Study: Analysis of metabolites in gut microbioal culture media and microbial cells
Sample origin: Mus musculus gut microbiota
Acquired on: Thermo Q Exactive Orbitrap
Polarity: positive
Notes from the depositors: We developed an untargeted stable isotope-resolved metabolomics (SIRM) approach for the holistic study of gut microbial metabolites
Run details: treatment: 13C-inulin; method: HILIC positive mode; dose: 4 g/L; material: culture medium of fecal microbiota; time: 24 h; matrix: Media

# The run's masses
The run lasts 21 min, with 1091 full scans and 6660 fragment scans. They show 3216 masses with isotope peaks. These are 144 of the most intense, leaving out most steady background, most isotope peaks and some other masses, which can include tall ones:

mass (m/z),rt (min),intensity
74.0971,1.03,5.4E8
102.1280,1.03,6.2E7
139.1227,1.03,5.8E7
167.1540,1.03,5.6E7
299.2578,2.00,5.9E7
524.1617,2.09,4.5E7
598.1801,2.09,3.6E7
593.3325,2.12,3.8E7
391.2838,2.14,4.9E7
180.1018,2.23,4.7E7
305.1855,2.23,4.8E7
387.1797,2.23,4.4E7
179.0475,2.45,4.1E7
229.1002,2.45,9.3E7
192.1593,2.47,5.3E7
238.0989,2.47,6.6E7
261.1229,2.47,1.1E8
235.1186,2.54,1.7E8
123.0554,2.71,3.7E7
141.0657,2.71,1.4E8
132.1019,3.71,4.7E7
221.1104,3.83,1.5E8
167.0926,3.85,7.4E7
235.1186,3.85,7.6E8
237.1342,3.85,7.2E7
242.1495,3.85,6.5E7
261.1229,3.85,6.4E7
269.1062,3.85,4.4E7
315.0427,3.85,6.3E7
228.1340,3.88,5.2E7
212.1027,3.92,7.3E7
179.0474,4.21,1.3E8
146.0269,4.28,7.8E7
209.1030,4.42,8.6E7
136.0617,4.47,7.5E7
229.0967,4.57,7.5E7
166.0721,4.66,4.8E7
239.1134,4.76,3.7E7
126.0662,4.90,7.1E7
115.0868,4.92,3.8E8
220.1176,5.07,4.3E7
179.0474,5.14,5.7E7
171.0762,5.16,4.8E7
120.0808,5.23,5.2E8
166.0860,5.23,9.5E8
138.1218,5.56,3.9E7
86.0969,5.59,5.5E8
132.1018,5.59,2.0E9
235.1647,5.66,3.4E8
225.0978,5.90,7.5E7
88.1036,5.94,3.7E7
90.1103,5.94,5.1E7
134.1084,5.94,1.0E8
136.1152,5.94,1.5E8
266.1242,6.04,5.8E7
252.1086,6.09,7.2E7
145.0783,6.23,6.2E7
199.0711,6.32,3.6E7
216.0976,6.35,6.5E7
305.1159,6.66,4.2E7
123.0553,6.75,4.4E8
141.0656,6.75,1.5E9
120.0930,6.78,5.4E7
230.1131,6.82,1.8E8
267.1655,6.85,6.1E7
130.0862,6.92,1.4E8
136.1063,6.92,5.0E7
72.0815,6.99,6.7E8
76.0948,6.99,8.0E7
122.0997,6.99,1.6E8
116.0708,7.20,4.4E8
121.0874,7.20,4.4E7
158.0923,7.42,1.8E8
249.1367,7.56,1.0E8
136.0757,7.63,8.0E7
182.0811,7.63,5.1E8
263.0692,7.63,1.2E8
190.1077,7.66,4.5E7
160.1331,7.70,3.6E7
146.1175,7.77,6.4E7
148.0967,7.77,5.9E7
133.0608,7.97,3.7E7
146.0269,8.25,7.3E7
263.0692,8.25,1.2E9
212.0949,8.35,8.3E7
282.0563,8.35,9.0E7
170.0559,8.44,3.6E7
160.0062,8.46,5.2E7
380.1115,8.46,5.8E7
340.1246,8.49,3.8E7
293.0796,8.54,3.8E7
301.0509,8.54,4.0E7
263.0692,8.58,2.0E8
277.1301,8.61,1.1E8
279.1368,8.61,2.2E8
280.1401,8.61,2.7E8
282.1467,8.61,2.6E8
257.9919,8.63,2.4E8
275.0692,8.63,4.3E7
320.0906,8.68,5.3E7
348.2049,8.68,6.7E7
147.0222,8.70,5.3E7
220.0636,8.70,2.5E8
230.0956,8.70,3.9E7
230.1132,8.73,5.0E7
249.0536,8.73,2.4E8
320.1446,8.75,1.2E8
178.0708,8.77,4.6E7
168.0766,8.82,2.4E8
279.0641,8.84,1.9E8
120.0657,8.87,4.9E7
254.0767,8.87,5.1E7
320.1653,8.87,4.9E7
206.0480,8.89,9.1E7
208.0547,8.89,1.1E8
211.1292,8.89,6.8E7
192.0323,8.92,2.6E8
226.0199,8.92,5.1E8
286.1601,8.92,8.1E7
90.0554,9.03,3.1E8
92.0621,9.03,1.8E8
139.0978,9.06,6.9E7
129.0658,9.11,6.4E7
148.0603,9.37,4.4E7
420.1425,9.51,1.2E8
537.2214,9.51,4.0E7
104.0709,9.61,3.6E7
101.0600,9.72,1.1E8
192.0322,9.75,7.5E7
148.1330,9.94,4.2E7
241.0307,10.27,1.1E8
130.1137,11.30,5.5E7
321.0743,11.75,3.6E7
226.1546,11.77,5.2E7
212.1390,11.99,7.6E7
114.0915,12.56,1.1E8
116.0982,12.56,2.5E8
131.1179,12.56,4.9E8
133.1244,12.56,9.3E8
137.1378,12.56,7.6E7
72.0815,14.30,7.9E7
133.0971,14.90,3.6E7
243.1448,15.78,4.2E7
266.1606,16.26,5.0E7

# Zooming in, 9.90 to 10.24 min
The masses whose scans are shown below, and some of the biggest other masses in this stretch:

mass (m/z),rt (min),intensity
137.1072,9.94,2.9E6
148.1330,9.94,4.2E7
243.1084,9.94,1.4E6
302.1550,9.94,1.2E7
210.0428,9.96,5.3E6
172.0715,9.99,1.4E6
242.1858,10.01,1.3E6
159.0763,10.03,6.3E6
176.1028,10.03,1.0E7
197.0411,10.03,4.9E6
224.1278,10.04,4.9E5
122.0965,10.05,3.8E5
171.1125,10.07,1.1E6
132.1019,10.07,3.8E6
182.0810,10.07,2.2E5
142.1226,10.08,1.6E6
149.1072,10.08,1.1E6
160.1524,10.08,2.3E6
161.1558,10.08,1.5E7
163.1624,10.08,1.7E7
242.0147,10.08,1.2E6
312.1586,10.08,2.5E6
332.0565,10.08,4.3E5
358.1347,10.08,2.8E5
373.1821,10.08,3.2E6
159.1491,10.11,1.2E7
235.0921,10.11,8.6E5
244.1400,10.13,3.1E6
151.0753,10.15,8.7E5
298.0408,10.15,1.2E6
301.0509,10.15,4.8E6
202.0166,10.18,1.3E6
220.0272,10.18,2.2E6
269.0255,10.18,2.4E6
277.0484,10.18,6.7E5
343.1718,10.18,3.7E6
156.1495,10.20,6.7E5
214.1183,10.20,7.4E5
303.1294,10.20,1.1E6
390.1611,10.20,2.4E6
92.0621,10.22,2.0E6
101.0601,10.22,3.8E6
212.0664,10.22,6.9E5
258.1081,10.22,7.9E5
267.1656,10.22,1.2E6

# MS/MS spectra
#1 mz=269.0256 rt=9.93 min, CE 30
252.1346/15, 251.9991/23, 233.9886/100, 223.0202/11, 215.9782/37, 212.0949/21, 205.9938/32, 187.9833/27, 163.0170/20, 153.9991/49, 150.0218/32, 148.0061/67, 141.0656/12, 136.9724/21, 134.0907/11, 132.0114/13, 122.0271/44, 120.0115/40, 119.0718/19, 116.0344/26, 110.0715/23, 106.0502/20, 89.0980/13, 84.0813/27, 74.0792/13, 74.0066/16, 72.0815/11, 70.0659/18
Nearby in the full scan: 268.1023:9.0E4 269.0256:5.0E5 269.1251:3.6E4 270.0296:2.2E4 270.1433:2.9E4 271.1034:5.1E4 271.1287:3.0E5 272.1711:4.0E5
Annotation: Ion C7H13N2O5S2+, likely [M+H]+ of C7H12N2O5S2; structure open. Class: Carboxylic acids and derivatives.
Peak assignments: m/z 251.9991 C7H10NO5S2+ (loss of NH3); m/z 233.9886 C7H8NO4S2+ (loss of H2O + NH3); m/z 223.0202 C6H11N2O3S2+ (loss of CH2O2); m/z 215.9782 C7H6NO3S2+ (loss of 2 H2O + NH3); m/z 205.9938 C6H8NO3S2+ (loss of CH5NO2); m/z 187.9833 C6H6NO2S2+; m/z 163.0170 C4H7N2O3S+; m/z 153.9991 C3H8NO2S2+; m/z 150.0218 C4H8NO3S+; m/z 148.0061 C4H6NO3S+; m/z 141.0656 C6H9N2O2+; m/z 136.9724 C3H5O2S2+; m/z 132.0114 C4H6NO2S+; m/z 122.0271 C3H8NO2S+; m/z 120.0115 C3H6NO2S+; m/z 116.0344 C4H6NO3+; m/z 106.0502 C3H8NO3+; m/z 84.0813 C5H10N+; m/z 74.0066 C2H4NS+; m/z 72.0815 C4H10N+; m/z 70.0659 C4H8N+

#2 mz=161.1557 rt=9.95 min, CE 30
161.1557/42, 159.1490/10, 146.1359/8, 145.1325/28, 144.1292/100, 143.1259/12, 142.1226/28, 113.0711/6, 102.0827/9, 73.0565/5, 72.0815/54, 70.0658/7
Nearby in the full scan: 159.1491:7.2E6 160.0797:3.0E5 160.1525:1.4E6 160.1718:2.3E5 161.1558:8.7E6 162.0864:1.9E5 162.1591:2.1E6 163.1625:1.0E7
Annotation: Composition C8H19N2O+; not identified further. What was isolated is the M+2 isotope of that ion.

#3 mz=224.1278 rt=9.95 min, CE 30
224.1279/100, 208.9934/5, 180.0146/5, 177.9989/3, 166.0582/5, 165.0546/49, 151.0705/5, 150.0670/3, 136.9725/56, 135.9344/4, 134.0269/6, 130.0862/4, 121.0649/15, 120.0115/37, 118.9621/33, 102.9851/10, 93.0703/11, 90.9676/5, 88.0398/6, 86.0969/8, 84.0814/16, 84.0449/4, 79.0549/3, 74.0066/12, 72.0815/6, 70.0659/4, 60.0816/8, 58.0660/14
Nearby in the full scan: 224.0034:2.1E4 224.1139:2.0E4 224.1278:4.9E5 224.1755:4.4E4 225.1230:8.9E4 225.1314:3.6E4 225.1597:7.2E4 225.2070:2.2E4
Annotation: Ion formula probably C12H18NO3+.

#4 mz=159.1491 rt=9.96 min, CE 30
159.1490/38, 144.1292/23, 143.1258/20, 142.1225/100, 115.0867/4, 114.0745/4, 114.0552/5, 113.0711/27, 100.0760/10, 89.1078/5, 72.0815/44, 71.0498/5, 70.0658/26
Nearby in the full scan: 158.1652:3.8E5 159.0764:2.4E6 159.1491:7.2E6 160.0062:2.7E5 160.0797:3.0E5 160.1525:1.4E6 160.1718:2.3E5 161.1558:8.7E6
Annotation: Ion C8H19N2O+, likely [M+H]+ of C8H18N2O; structure open. Class: Carboximidic acids and derivatives.
Peak assignments: m/z 159.1490 C8H19N2O+ precursor; m/z 142.1225 C8H16NO+ (loss of NH3); m/z 115.0867 C5H11N2O+ (loss of C3H8); m/z 100.0760 C5H10NO+ (loss of C3H9N); m/z 89.1078 C4H13N2+ (loss of C4H6O); m/z 72.0815 C4H10N+ (loss of C4H9NO); m/z 71.0498 C4H7O+ (loss of C4H12N2); m/z 70.0658 C4H8N+ (loss of C4H11NO)
Structure candidates for C8H18N2O [M+H]+, most likely first: CCC=C(O)NCCCCN (in silico): 0.12; not listed: 0.88

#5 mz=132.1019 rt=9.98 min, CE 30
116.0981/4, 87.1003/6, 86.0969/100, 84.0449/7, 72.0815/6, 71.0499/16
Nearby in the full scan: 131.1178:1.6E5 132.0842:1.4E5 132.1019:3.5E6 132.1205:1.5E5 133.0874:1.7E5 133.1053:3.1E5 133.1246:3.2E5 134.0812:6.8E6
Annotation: Ion C6H14NO2+, likely [M+H]+ of C6H13NO2; structure open.
Peak assignments: m/z 86.0969 C5H12N+ (loss of CH2O2); m/z 84.0449 C4H6NO+; m/z 72.0815 C4H10N+ (loss of C2H4O2); m/z 71.0499 C4H7O+ (loss of C2H7NO)

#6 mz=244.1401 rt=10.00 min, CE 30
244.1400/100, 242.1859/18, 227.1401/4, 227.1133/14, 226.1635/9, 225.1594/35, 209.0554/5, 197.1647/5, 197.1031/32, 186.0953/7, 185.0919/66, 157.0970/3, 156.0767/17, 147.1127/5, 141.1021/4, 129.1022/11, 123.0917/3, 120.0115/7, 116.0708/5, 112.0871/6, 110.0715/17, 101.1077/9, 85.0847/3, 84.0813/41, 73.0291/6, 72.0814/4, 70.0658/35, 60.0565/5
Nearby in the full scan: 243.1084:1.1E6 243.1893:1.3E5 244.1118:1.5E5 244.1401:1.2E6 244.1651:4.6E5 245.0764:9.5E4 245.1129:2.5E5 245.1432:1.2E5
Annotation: Ion formula probably C9H18N5O3+. The call may need more than this one scan.
Peak assignments: m/z 244.1400 C9H18N5O3+ precursor; m/z 227.1133 C9H15N4O3+ (loss of NH3); m/z 197.1031 C8H13N4O2+ (loss of CH5NO); m/z 185.0919 C8H13N2O3+ (loss of CH5N3); m/z 157.0970 C7H13N2O2+ (loss of C2H5N3O); m/z 156.0767 C6H10N3O2+ (loss of C3H8N2O); m/z 147.1127 C6H15N2O2+ (loss of C3H3N3O); m/z 141.1021 C7H13N2O+; m/z 129.1022 C6H13N2O+; m/z 123.0917 C7H11N2+; m/z 116.0708 C5H10NO2+; m/z 112.0871 C5H10N3+; m/z 110.0715 C5H8N3+; m/z 101.1077 C5H13N2+; m/z 84.0813 C5H10N+; m/z 73.0291 C3H5O2+; m/z 72.0814 C4H10N+; m/z 70.0658 C4H8N+

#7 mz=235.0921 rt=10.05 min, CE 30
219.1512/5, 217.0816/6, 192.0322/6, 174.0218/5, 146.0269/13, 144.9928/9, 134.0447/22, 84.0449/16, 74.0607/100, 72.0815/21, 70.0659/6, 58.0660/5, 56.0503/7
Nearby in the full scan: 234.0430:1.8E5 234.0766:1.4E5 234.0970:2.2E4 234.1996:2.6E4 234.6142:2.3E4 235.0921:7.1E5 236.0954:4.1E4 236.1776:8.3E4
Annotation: Ion C8H15N2O6+, likely [M+H]+ of C8H14N2O6; structure open. Class: Carboxylic acids and derivatives.
Peak assignments: m/z 217.0816 C8H13N2O5+ (loss of H2O); m/z 134.0447 C4H8NO4+; m/z 84.0449 C4H6NO+; m/z 74.0607 C3H8NO+; m/z 72.0815 C4H10N+; m/z 70.0659 C4H8N+; m/z 58.0660 C3H8N+; m/z 56.0503 C3H6N+
Structure candidates for C8H14N2O6 [M+H]+, most likely first: Thr-Asp, CC(O)C(N)C(=O)NC(CC(=O)O)C(=O)O: 0.31; not listed: 0.69

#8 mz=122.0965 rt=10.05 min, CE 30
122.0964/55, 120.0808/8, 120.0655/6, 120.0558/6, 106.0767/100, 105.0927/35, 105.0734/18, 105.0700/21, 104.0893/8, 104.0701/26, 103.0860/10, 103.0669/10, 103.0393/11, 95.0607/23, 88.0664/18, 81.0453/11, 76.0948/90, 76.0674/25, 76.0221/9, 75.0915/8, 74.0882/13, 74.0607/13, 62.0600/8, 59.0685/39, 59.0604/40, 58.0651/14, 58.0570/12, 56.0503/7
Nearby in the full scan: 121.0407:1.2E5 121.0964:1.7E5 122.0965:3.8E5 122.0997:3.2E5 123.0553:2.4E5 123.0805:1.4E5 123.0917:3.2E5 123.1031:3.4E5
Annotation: Ion formula probably C8H12N+. The spectrum may be mixed.

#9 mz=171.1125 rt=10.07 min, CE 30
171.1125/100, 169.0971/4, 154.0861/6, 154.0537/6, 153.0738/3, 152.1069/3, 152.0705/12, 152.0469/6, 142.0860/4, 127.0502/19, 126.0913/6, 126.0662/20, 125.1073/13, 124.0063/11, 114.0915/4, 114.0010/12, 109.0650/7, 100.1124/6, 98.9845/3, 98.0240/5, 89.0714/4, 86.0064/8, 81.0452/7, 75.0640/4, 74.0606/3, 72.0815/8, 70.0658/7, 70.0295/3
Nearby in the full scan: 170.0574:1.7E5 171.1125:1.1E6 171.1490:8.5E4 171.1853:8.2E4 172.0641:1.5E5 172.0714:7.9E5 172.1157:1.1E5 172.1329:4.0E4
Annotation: Ion C8H15N2O2+, likely [M+H]+ of C8H14N2O2; structure open.
Peak assignments: m/z 171.1125 C8H15N2O2+ precursor; m/z 154.0861 C8H12NO2+ (loss of NH3); m/z 142.0860 C7H12NO2+ (loss of CH3N); m/z 127.0502 C5H7N2O2+ (loss of C3H8); m/z 126.0913 C7H12NO+ (loss of CH3NO); m/z 125.1073 C7H13N2+ (loss of CH2O2); m/z 114.0915 C6H12NO+ (loss of C2H3NO); m/z 109.0650 C7H9O+ (loss of CH6N2O); m/z 100.1124 C6H14N+ (loss of C2HNO2); m/z 98.0240 C4H4NO2+ (loss of C4H11N); m/z 89.0714 C3H9N2O+ (loss of C5H6O); m/z 81.0452 C4H5N2+ (loss of C4H10O2); m/z 74.0606 C3H8NO+ (loss of C5H7NO); m/z 72.0815 C4H10N+ (loss of C4H5NO2); m/z 70.0658 C4H8N+; m/z 70.0295 C3H4NO+
Structure candidates for C8H14N2O2 [M+H]+, most likely first: 2-methyl-5-propan-2-yl-2,5-dihydropyrazine-3,6-diol, CC1N=C(O)C(C(C)C)N=C1O: 0.07; 1,5-diazecane-2,6-dione, O=C1CCCCNC(=O)CCN1: 0.03; not listed: 0.90

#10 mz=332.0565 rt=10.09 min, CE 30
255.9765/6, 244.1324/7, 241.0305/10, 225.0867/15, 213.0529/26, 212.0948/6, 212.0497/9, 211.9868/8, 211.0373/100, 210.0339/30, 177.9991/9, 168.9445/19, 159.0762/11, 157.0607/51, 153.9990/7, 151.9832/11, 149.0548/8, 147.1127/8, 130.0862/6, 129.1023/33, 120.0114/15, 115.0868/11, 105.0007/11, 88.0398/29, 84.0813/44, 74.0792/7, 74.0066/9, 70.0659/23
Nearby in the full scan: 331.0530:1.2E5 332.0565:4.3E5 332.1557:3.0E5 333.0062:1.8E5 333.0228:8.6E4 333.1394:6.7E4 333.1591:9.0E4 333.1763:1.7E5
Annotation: Small ions: 159.0762 C6H11N2O3+, 157.0607 C6H9N2O3+, 130.0862 C6H12NO2+, 129.1023 C6H13N2O+, 115.0868 C5H11N2O+, 88.0398 C3H6NO2+, 84.0813 C5H10N+. Often a marker: 84.0813 (lysine or pipecolate immonium); isomers are possible. Formula: undetermined. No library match.

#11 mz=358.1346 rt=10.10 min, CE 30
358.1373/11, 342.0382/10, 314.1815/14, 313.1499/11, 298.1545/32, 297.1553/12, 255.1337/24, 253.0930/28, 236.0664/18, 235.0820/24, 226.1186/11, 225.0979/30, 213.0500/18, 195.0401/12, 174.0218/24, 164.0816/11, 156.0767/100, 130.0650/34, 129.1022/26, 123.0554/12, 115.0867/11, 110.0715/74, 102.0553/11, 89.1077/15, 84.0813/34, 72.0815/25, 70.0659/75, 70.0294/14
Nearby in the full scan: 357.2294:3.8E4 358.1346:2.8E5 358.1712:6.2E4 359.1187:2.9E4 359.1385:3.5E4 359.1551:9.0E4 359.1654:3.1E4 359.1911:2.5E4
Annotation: [M+H]+ of C13H19N5O7; a weak lead is NC(CO)C(=O)NC(CC(=O)O)C(=O)NC(Cc1cnc[nH]1)C(=O)O or something close to it. Class: Polypeptides.
Peak assignments: m/z 358.1373 C13H20N5O7+ precursor; m/z 255.1337 C12H19N2O4+; m/z 253.0930 C10H13N4O4+; m/z 236.0664 C10H10N3O4+; m/z 226.1186 C10H16N3O3+; m/z 213.0500 C8H9N2O5+; m/z 195.0401 C8H7N2O4+; m/z 164.0816 C8H10N3O+; m/z 156.0767 C6H10N3O2+; m/z 130.0650 C9H8N+; m/z 129.1022 C6H13N2O+; m/z 123.0554 C6H7N2O+; m/z 115.0867 C5H11N2O+; m/z 110.0715 C5H8N3+; m/z 102.0553 C4H8NO2+; m/z 89.1077 C4H13N2+; m/z 84.0813 C5H10N+; m/z 72.0815 C4H10N+; m/z 70.0659 C4H8N+; m/z 70.0294 C3H4NO+

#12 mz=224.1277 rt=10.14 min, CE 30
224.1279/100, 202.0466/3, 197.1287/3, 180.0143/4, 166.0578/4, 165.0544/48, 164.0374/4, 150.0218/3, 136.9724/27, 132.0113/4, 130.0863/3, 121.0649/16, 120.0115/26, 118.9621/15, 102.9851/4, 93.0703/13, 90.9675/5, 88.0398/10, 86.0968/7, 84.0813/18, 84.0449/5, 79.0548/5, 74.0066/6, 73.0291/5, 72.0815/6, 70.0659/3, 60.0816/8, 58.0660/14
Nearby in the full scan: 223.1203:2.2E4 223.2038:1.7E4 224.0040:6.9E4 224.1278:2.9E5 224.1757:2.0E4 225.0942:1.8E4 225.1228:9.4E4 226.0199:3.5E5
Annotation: Ion formula probably C12H18NO3+.
Peak assignments: m/z 224.1279 C12H18NO3+ precursor; m/z 165.0544 C9H9O3+ (loss of C3H9N); m/z 130.0863 C6H12NO2+ (loss of C6H6O); m/z 121.0649 C8H9O+; m/z 93.0703 C7H9+; m/z 88.0398 C3H6NO2+; m/z 86.0968 C5H12N+; m/z 84.0813 C5H10N+; m/z 84.0449 C4H6NO+; m/z 79.0548 C6H7+; m/z 73.0291 C3H5O2+; m/z 72.0815 C4H10N+; m/z 70.0659 C4H8N+; m/z 60.0816 C3H10N+; m/z 58.0660 C3H8N+

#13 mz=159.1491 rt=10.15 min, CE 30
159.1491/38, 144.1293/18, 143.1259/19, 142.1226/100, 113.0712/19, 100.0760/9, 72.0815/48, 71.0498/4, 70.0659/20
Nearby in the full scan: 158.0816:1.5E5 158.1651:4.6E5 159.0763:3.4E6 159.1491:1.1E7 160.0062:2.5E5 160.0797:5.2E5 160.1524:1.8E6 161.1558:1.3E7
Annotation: Ion C8H19N2O+, likely [M+H]+ of C8H18N2O; structure open. Class: Carboximidic acids and derivatives.
Peak assignments: m/z 159.1491 C8H19N2O+ precursor; m/z 142.1226 C8H16NO+ (loss of NH3); m/z 100.0760 C5H10NO+ (loss of C3H9N); m/z 72.0815 C4H10N+ (loss of C4H9NO); m/z 71.0498 C4H7O+ (loss of C4H12N2); m/z 70.0659 C4H8N+ (loss of C4H11NO)
Structure candidates for C8H18N2O [M+H]+, most likely first: CCC=C(O)NCCCCN (in silico): 0.12; not listed: 0.88

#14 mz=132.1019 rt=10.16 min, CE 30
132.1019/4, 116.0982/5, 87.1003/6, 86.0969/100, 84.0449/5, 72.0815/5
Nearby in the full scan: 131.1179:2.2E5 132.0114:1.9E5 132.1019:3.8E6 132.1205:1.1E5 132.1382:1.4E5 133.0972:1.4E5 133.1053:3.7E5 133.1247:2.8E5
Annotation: Ion C6H14NO2+, likely [M+H]+ of C6H13NO2; structure open. Class: Carboxylic acids and derivatives.
Peak assignments: m/z 132.1019 C6H14NO2+ precursor; m/z 86.0969 C5H12N+ (loss of CH2O2); m/z 84.0449 C4H6NO+; m/z 72.0815 C4H10N+ (loss of C2H4O2)
Structure candidates for C6H13NO2 [M+H]+, most likely first: Leucine, CC(C)CC(N)C(=O)O: 0.31; Isoleucine, CCC(C)C(N)C(=O)O: 0.05; not listed: 0.64

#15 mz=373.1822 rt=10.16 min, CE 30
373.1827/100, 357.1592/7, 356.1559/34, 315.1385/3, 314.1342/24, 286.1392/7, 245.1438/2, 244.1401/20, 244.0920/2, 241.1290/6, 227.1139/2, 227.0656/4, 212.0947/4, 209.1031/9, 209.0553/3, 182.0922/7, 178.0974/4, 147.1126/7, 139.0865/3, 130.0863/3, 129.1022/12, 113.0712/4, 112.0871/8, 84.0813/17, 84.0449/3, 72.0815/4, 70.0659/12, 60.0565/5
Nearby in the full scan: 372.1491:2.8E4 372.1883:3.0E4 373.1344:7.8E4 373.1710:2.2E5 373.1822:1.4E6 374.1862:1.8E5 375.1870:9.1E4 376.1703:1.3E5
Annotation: Neutral losses: NH3 to 356.1559, C5H7NO3 to 244.1401. Tentative formulas, best first: C14H25N6O6+, score 0.54. If right, neutral C14H24N6O6, [M+H]+. If C14H25N6O6+: assigned ions: 356.1559 C14H22N5O6+, 314.1342 C13H20N3O6+, 286.1392 C12H20N3O5+, 244.1401 C9H18N5O3+, 241.1290 C10H17N4O3+, 227.1139 C9H15N4O3+, 209.0553 C9H9N2O4+, 182.0922 C8H12N3O2+, 178.0974 C9H12N3O+, 147.1126 C6H15N2O2+, 139.0865 C7H11N2O+, 130.0863 C6H12NO2+, 129.1022 C6H13N2O+, 113.0712 C5H9N2O+, 112.0871 C5H10N3+, 84.0813 C5H10N+, 84.0449 C4H6NO+, 72.0815 C4H10N+, 70.0659 C4H8N+. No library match.

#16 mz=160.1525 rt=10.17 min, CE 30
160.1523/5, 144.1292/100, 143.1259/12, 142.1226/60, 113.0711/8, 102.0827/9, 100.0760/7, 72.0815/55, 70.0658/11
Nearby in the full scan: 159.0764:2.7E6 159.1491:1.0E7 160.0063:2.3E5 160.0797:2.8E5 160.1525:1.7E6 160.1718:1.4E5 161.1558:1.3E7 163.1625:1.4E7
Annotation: Ion C8H19N2O+, likely [M+H]+ of C8H18N2O; structure open. Class: Carboximidic acids and derivatives. What was isolated is the M+1 isotope of that ion.

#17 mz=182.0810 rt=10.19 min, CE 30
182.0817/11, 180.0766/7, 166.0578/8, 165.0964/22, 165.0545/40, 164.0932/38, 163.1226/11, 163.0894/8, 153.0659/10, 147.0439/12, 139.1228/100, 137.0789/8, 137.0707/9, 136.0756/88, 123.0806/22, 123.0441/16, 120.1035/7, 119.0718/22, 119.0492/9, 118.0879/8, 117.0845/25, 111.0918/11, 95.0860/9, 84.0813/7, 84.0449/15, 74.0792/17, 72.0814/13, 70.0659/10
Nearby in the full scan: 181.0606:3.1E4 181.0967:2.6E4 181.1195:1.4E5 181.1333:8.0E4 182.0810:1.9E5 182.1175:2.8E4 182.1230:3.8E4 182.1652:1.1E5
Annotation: Composition C9H12NO3+; not identified further. This scan alone may not settle the call. The spectrum may be mixed.

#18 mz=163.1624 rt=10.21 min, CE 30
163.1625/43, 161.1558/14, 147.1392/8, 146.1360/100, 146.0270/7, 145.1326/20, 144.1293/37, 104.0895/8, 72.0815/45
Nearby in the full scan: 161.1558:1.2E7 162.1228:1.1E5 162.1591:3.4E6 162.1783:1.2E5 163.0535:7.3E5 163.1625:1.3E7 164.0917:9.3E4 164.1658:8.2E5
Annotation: Neutral losses: NH3 to 146.1360. Formula: undetermined. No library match.

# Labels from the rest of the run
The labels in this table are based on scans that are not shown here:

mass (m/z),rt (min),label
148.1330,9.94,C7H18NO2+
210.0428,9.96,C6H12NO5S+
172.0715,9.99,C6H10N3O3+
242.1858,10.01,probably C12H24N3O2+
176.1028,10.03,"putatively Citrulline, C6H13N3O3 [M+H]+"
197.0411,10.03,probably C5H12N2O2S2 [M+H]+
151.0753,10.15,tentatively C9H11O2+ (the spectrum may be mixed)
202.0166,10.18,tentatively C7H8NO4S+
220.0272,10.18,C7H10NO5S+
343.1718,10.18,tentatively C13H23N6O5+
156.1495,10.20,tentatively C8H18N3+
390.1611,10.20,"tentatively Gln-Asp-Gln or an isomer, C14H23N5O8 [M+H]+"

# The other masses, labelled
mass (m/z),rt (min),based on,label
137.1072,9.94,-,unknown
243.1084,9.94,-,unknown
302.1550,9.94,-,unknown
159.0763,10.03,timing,probably [M+H-NH3]+ of the molecule that gives 176.1028 (putatively Citrulline)
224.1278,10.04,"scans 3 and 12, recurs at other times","tentatively C12H18NO3+ (perhaps background, or a peak's tail)"
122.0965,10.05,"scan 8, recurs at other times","tentatively C8H12N+ (the spectrum may be mixed) (perhaps background, or a peak's tail)"
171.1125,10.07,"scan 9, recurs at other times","probably C8H14N2O2 [M+H]+ (perhaps background, or a peak's tail)"
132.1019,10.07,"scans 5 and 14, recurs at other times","probably C6H13NO2 [M+H]+ (perhaps background, or a peak's tail)"
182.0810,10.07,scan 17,probably C9H12NO3+ (the spectrum may be mixed)
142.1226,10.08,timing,probably [M+H-NH3]+ of the molecule that gives 159.1491 (C8H18N2O)
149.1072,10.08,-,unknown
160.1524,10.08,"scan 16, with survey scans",probably an isotope peak of 159.1491
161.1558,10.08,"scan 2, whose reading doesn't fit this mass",unknown
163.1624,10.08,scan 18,unknown
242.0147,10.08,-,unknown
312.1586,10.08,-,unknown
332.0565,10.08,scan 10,unknown
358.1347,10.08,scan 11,"tentatively NC(CO)C(=O)NC(CC(=O)O)C(=O)NC(Cc1cnc[nH]1)C(=O)O or an isomer, C13H19N5O7 [M+H]+"
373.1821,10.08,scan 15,unknown
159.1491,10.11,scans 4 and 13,probably C8H18N2O [M+H]+
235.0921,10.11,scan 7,probably C8H14N2O6 [M+H]+
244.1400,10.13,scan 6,tentatively C9H18N5O3+
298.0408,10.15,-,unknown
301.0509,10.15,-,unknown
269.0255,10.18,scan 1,probably C7H12N2O5S2 [M+H]+
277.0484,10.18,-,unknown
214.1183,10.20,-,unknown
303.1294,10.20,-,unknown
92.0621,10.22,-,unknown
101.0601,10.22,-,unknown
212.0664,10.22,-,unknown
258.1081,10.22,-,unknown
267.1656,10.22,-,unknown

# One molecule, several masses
- At 10.03 min, 2 masses probably come from one molecule, putatively Citrulline (C6H13N3O3): 176.1028 [M+H]+ and 159.0763 [M+H-NH3]+.
- At 10.11 min, 2 masses probably come from one molecule, C8H18N2O: 159.1491 [M+H]+ and 142.1226 [M+H-NH3]+.